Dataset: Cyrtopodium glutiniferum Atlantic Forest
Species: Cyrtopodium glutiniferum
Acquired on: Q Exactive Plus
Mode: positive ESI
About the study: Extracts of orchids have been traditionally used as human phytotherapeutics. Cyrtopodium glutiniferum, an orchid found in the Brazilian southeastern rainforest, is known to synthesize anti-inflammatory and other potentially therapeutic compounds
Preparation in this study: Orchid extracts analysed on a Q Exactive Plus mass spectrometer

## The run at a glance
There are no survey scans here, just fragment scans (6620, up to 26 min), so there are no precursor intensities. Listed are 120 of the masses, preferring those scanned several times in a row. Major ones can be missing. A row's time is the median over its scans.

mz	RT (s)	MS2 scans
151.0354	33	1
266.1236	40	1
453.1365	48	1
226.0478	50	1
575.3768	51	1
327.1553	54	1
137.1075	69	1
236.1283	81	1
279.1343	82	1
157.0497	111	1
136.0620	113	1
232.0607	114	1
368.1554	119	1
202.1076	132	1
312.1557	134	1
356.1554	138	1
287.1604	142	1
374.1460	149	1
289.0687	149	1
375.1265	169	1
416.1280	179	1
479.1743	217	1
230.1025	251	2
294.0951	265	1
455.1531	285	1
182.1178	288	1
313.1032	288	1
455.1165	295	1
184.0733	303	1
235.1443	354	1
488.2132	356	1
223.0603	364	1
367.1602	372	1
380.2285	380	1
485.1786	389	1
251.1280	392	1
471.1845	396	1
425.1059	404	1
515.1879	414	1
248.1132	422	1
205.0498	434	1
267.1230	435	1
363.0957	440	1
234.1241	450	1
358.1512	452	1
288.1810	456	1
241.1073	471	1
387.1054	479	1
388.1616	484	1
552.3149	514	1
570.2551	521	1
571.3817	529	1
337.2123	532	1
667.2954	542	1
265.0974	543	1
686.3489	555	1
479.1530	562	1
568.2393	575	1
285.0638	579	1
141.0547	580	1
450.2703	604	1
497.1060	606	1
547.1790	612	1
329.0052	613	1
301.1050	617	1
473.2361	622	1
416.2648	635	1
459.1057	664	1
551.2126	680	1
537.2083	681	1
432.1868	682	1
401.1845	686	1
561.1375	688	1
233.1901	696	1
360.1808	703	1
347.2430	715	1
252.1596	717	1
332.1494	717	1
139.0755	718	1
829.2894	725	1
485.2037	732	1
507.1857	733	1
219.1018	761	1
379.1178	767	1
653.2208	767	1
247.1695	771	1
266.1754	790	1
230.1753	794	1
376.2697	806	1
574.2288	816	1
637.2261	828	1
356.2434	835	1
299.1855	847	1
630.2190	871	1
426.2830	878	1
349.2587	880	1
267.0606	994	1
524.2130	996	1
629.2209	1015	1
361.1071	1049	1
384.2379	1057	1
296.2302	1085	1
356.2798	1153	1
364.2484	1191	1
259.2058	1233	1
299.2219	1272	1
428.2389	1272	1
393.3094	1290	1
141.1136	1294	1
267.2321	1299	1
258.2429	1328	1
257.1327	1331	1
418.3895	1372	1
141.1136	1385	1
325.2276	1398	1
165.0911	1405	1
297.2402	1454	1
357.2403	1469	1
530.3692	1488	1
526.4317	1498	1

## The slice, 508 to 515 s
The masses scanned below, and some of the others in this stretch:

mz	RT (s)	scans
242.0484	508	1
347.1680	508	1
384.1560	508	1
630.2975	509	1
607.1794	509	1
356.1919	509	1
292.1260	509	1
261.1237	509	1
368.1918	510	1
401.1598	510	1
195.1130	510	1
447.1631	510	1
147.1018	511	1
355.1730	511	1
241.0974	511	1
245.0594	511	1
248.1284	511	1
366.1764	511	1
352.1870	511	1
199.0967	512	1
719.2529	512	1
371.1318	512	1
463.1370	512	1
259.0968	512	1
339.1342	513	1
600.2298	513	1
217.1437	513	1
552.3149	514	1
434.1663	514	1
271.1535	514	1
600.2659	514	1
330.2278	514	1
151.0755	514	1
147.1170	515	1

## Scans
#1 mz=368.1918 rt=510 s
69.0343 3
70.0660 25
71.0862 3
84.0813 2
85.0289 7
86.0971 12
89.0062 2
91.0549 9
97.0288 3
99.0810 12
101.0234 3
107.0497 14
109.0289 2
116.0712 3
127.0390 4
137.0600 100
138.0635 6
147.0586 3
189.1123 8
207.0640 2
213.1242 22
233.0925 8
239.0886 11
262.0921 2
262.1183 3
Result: Best ion formula, uncertain: C15H30NO9+. This spectrum alone may not be enough to confirm it.
Annotated peaks: m/z 189.1123 C9H17O4+ | m/z 137.0600 C8H9O2+ | m/z 107.0497 C7H7O+ | m/z 99.0810 C6H11O+ | m/z 91.0549 C7H7+ | m/z 85.0289 C4H5O2+

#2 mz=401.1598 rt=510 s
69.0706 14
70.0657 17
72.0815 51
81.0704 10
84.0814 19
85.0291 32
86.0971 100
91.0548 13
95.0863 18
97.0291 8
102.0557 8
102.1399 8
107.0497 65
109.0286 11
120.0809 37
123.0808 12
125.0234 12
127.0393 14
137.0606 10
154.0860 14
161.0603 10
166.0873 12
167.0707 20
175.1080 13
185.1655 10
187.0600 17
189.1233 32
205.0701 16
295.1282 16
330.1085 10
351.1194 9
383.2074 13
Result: By mass alone: 166.0873 C9H12NO2+, 137.0606 C8H9O2+, 127.0393 C6H7O3+, 125.0234 C6H5O3+, 123.0808 C8H11O+, 120.0809 C8H10N+, 109.0286 C6H5O2+, 107.0497 C7H7O+, 102.0557 C4H8NO2+, 97.0291 C5H5O2+, 95.0863 C7H11+, 91.0548 C7H7+, 86.0971 C5H12N+, 85.0291 C4H5O2+, 84.0814 C5H10N+, 81.0704 C6H9+, 72.0815 C4H10N+, 70.0657 C4H8N+, 69.0706 C5H9+.

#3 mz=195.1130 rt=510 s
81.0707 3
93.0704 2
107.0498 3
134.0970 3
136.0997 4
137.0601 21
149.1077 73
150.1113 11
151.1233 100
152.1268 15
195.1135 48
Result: Composition C10H15N2O2+; not identified further.
Annotated peaks: m/z 195.1135 precursor | m/z 151.1233 C9H15N2+ | m/z 149.1077 C9H13N2+ | m/z 137.0601 C8H9O2+

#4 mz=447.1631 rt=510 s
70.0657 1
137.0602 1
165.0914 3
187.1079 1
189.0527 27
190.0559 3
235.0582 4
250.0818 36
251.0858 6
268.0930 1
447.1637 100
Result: [M+Na]+ of C21H28O9; best candidate, uncertain: COc1cc(C(O)C(CO)Oc2c(OC)cc(CC(O)CO)cc2OC)ccc1O.
Annotated peaks: m/z 447.1637 precursor | m/z 250.0818 C11H15NaO5+• | m/z 235.0582 C10H12NaO5+ | m/z 189.0527 C9H10NaO3+ | m/z 165.0914 C10H13O2+
Possible structures for C21H28O9 [M+Na]+ (probability): COc1cc(C(O)C(CO)Oc2c(OC)cc(CC(O)CO)cc2OC)ccc1O (66%) | COc1cc(C(O)C(CO)Oc2c(OC)cc(C(C)O)cc2OC)cc(OC)c1O (7%) | something else (27%)

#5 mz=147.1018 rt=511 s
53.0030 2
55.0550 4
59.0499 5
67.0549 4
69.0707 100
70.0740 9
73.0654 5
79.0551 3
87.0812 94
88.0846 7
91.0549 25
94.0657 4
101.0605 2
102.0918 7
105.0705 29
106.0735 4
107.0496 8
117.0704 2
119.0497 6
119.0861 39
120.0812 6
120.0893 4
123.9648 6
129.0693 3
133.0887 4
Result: Ion C7H15O3+, likely [M+H]+ of C7H14O3; structure open.
Annotated peaks: m/z 87.0812 C5H11O+ | m/z 73.0654 C4H9O+ | m/z 69.0707 C5H9+ | m/z 67.0549 C5H7+ | m/z 59.0499 C3H7O+ | m/z 55.0550 C4H7+

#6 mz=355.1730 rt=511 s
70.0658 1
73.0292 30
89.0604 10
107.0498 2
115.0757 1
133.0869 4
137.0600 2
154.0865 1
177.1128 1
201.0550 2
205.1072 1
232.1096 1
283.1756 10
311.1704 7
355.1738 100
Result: Ion C16H28NaO7+, likely [M+Na]+ of C16H28O7; structure open.
Annotated peaks: m/z 355.1738 precursor | m/z 283.1756 C12H27O7+ | m/z 137.0600 C8H9O2+ | m/z 133.0869 C6H13O3+ | m/z 107.0498 C7H7O+ | m/z 89.0604 C4H9O2+ | m/z 73.0292 C3H5O2+

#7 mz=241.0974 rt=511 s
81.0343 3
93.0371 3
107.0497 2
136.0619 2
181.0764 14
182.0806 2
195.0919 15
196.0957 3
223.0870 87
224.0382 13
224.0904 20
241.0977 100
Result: [M+H]+ of C14H12N2O2; best candidate, uncertain: O=C(O)CCc1nccc2c1[nH]c1ccccc12.
Annotated peaks: m/z 241.0977 precursor | m/z 223.0870 C14H11N2O+ | m/z 195.0919 C13H11N2+ | m/z 181.0764 C12H9N2+
Possible structures for C14H12N2O2 [M+H]+ (probability): O=C(O)CCc1nccc2c1[nH]c1ccccc12 (52%) | 1-[3-(hydroxymethyl)-9H-pyrido[3,4-b]indol-1-yl]ethanone, CC(=O)c1nc(CO)cc2c1[nH]c1ccccc12 (8%) | 3-(5H-pyrido[4,3-b]indol-6-yl)propanoic acid, O=C(O)CCc1cccc2c1[nH]c1ccncc12 (3%) | something else (37%)

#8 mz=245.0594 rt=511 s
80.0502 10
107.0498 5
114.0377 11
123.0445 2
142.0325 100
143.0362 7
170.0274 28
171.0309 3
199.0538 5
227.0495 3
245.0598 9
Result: Ion C9H13N2O4S+, likely [M+H]+ of C9H12N2O4S; structure open. Class: Carboxylic acids and derivatives.
Annotated peaks: m/z 245.0598 precursor | m/z 199.0538 C8H11N2O2S+ | m/z 170.0274 C7H8NO2S+ | m/z 142.0325 C6H8NOS+ | m/z 114.0377 C5H8NS+ | m/z 107.0498 C7H7O+ | m/z 80.0502 C5H6N+
Possible structures for C9H12N2O4S [M+H]+ (probability): O=C(O)CNC(=O)C1CSC2CCC(=O)N21 (in silico) (10%) | O=C(O)CNC(=O)C12CCC(=O)N1CCS2 (in silico) (5%) | something else (85%)

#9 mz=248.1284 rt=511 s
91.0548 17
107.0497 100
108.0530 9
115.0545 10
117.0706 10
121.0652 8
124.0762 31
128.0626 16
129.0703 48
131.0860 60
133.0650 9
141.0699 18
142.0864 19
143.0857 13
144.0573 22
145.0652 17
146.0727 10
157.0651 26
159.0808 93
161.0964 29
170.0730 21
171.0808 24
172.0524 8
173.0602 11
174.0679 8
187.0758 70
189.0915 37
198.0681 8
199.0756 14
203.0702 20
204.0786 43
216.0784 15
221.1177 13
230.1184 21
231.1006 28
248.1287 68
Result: Composition C14H18NO3+; not identified further.
Annotated peaks: m/z 248.1287 precursor | m/z 230.1184 C14H16NO2+ | m/z 221.1177 C13H17O3+ | m/z 216.0784 C13H12O3+• | m/z 204.0786 C12H12O3+• | m/z 203.0702 C12H11O3+ | m/z 199.0756 C13H11O2+ | m/z 189.0915 C12H13O2+ | m/z 187.0758 C12H11O2+ | m/z 173.0602 C11H9O2+ | m/z 171.0808 C12H11O+ | m/z 170.0730 C12H10O+• | m/z 161.0964 C11H13O+ | m/z 159.0808 C11H11O+ | m/z 157.0651 C11H9O+ | m/z 146.0727 C10H10O+• | m/z 145.0652 C10H9O+ | m/z 144.0573 C10H8O+• | m/z 143.0857 C11H11+ | m/z 142.0864 C7H12NO2+ | m/z 141.0699 C11H9+ | m/z 133.0650 C9H9O+ | m/z 131.0860 C10H11+ | m/z 129.0703 C10H9+ | m/z 128.0626 C10H8+• | m/z 124.0762 C7H10NO+ | m/z 121.0652 C8H9O+ | m/z 117.0706 C9H9+ | m/z 115.0545 C9H7+ | m/z 107.0497 C7H7O+ | m/z 91.0548 C7H7+

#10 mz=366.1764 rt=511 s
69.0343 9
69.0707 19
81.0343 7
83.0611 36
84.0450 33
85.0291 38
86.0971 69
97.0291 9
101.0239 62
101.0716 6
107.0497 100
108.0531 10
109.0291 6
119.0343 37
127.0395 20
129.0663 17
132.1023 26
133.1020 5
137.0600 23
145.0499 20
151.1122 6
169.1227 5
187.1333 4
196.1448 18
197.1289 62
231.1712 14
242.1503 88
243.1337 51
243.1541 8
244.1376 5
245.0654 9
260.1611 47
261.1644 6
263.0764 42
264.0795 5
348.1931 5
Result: By mass alone: 169.1227 C10H17O2+, 151.1122 C10H15O+, 145.0499 C6H9O4+, 133.1020 C10H13+, 132.1023 C6H14NO2+, 129.0663 C5H9N2O2+, 127.0395 C6H7O3+, 119.0343 C4H7O4+, 109.0291 C6H5O2+, 107.0497 C7H7O+, 101.0716 C4H9N2O+, 101.0239 C4H5O3+, 97.0291 C5H5O2+, 86.0971 C5H12N+, 85.0291 C4H5O2+, 84.0450 C4H6NO+, 83.0611 C4H7N2+.

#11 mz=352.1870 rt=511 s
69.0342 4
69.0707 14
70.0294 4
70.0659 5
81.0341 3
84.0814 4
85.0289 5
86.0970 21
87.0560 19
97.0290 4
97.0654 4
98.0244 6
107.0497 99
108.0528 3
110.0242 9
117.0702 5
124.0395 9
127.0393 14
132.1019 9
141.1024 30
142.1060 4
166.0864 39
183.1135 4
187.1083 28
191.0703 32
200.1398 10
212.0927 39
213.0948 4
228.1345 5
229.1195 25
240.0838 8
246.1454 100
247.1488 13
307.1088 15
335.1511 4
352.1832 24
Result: Ion C17H26N3O5+, likely [M+H]+ of C17H25N3O5; structure open. Class: Carboxylic acids and derivatives.
Annotated peaks: m/z 246.1454 C10H20N3O4+ | m/z 229.1195 C10H17N2O4+ | m/z 228.1345 C10H18N3O3+ | m/z 212.0927 C10H14NO4+ | m/z 200.1398 C9H18N3O2+ | m/z 191.0703 C11H11O3+ | m/z 187.1083 C8H15N2O3+ | m/z 166.0864 C9H12NO2+ | m/z 141.1024 C7H13N2O+ | m/z 132.1019 C6H14NO2+ | m/z 127.0393 C6H7O3+ | m/z 124.0395 C6H6NO2+ | m/z 117.0702 C9H9+ | m/z 110.0242 C5H4NO2+ | m/z 107.0497 C7H7O+ | m/z 98.0244 C4H4NO2+ | m/z 97.0654 C6H9O+ | m/z 97.0290 C5H5O2+ | m/z 87.0560 C3H7N2O+ | m/z 86.0970 C5H12N+ | m/z 85.0289 C4H5O2+ | m/z 70.0659 C4H8N+ | m/z 69.0707 C5H9+ | m/z 69.0342 C4H5O+

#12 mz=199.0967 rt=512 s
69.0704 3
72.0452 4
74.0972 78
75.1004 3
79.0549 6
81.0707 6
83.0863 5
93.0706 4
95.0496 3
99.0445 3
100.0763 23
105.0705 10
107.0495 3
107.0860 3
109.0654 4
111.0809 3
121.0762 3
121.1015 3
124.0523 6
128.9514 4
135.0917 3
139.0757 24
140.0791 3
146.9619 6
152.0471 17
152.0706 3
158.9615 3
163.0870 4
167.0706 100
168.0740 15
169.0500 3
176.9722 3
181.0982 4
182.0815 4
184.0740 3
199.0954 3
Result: Ion C10H15O4+, likely [M+H]+ of C10H14O4; structure open.
Annotated peaks: m/z 199.0954 precursor | m/z 167.0706 C9H11O3+ | m/z 152.0471 C8H8O3+• | m/z 139.0757 C8H11O2+ | m/z 109.0654 C7H9O+ | m/z 105.0705 C8H9+ | m/z 83.0863 C6H11+ | m/z 81.0707 C6H9+ | m/z 79.0549 C6H7+

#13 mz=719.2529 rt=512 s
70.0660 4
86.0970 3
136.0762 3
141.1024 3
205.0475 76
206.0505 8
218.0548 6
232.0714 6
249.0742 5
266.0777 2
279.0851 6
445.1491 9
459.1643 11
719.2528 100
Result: Ion C33H44NaO16+, likely [M+Na]+ of C33H44O16; structure open.
Annotated peaks: m/z 719.2528 precursor | m/z 459.1643 C22H28NaO9+ | m/z 445.1491 C21H26NaO9+ | m/z 279.0851 C12H16NaO6+ | m/z 249.0742 C11H14NaO5+ | m/z 205.0475 C9H10NaO4+
Possible structures for C33H44O16 [M+Na]+ (probability): COc1cc(C(O)C(CO)Oc2c(OC)cc(C(O)C(CO)Oc3c(OC)cc(C(O)C(O)CO)cc3OC)cc2OC)cc(OC)c1O (in silico) (21%) | something else (79%)

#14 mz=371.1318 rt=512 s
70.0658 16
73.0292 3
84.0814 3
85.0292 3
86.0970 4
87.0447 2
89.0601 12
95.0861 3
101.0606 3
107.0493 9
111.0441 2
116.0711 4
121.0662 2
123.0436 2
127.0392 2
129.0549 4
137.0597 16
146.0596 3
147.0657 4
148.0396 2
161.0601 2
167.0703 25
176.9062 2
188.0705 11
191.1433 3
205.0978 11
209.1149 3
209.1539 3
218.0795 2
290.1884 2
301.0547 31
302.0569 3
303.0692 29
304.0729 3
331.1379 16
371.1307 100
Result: Neutral losses: C5H8 to 303.0692. By mass alone: 148.0396 C8H6NO2+, 147.0657 C6H11O4+, 129.0549 C6H9O3+, 127.0392 C6H7O3+, 116.0711 C5H10NO2+, 111.0441 C6H7O2+, 107.0493 C7H7O+, 101.0606 C5H9O2+, 95.0861 C7H11+, 89.0601 C4H9O2+, 87.0447 C4H7O2+, 86.0970 C5H12N+, 85.0292 C4H5O2+, 84.0814 C5H10N+, 70.0658 C4H8N+.

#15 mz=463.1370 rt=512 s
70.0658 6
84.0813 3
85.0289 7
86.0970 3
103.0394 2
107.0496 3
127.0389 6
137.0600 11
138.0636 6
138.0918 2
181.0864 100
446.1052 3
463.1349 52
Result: Comes out with scan 4, and the two masses fit one molecule, C21H28O9, as [M+Na]+ there and [M+K]+ here. Without that clue: By mass alone: 85.0289 C4H5O2+, 70.0658 C4H8N+.

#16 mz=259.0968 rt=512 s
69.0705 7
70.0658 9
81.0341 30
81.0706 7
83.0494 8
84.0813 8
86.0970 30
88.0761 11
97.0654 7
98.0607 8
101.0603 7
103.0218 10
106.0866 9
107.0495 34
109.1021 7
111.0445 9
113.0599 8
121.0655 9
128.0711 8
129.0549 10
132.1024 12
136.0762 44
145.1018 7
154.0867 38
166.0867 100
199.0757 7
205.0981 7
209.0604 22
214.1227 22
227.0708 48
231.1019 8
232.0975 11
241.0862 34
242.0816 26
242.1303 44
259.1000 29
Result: Neutral losses: H2O to 241.0862, CH4O to 227.0708. By mass alone: 154.0867 C8H12NO2+, 145.1018 C11H13+, 136.0762 C8H10NO+, 132.1024 C6H14NO2+, 128.0711 C6H10NO2+, 121.0655 C8H9O+, 113.0599 C6H9O2+, 111.0445 C6H7O2+, 109.1021 C8H13+, 107.0495 C7H7O+, 106.0866 C4H12NO2+, 101.0603 C5H9O2+, 98.0607 C5H8NO+, 97.0654 C6H9O+, 88.0761 C4H10NO+, 86.0970 C5H12N+, 84.0813 C5H10N+, 83.0494 C5H7O+, 81.0706 C6H9+, 81.0341 C5H5O+, 70.0658 C4H8N+, 69.0705 C5H9+.

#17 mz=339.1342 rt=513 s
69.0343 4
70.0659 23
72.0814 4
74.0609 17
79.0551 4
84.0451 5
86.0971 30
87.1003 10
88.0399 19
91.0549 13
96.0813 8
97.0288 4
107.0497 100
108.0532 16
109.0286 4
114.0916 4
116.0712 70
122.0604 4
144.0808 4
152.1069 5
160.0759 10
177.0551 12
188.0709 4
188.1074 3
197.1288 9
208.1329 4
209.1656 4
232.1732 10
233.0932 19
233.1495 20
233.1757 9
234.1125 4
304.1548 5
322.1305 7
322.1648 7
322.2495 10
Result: Ranked ion formulas (unconfirmed): C19H19N2O4+, score 0.84. If right, neutral C19H18N2O4, [M+H]+. Under C19H19N2O4+: peaks explained: 233.0932 C12H13N2O3+, 177.0551 C10H9O3+, 160.0759 C10H10NO+, 152.1069 C9H14NO+, 116.0712 C5H10NO2+, 114.0916 C6H12NO+, 107.0497 C7H7O+, 96.0813 C6H10N+, 91.0549 C7H7+, 88.0399 C3H6NO2+, 86.0971 C5H12N+, 84.0451 C4H6NO+, 79.0551 C6H7+, 74.0609 C3H8NO+, 70.0659 C4H8N+.

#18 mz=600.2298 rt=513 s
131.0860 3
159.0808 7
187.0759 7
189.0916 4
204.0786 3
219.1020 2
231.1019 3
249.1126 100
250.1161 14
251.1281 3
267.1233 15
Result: Ion C27H38NO14+, likely [M+NH4]+ of C27H34O14; structure open.
Annotated peaks: m/z 267.1233 C14H19O5+ | m/z 249.1126 C14H17O4+ | m/z 187.0759 C12H11O2+ | m/z 159.0808 C11H11O+

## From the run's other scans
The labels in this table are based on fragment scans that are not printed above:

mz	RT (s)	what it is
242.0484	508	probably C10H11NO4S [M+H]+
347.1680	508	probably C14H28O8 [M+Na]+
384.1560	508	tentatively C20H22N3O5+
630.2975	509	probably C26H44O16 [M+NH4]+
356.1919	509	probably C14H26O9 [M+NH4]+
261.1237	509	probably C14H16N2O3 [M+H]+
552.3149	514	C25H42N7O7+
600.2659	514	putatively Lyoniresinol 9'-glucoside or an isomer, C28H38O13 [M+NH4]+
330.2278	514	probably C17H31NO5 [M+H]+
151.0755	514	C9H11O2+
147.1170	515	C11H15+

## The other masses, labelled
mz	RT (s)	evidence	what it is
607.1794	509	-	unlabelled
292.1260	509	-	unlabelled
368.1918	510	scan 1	tentatively C15H30NO9+
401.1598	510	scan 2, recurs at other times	unlabelled (perhaps background, or a peak's tail)
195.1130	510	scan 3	C10H15N2O2+
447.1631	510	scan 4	tentatively COc1cc(C(O)C(CO)Oc2c(OC)cc(CC(O)CO)cc2OC)ccc1O, C21H28O9 [M+Na]+
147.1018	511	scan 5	probably C7H14O3 [M+H]+
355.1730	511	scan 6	probably C16H28O7 [M+Na]+
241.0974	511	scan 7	tentatively O=C(O)CCc1nccc2c1[nH]c1ccccc12, C14H12N2O2 [M+H]+
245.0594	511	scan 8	probably C9H12N2O4S [M+H]+
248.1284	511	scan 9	C14H18NO3+
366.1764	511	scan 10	unlabelled
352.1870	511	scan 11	probably C17H25N3O5 [M+H]+
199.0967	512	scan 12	probably C10H14O4 [M+H]+
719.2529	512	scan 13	probably C33H44O16 [M+Na]+
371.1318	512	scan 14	unlabelled
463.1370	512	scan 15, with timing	probably [M+K]+ of the molecule that gives 447.1631 (C21H28O9)
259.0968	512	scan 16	unlabelled
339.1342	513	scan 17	unlabelled
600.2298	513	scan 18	probably C27H34O14 [M+NH4]+
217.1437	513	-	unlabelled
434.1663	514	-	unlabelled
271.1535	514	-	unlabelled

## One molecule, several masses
- At 510 s, 2 masses probably come from one molecule, tentatively COc1cc(C(O)C(CO)Oc2c(OC)cc(CC(O)CO)cc2OC)ccc1O (C21H28O9): 447.1631 [M+Na]+ and 463.1370 [M+K]+.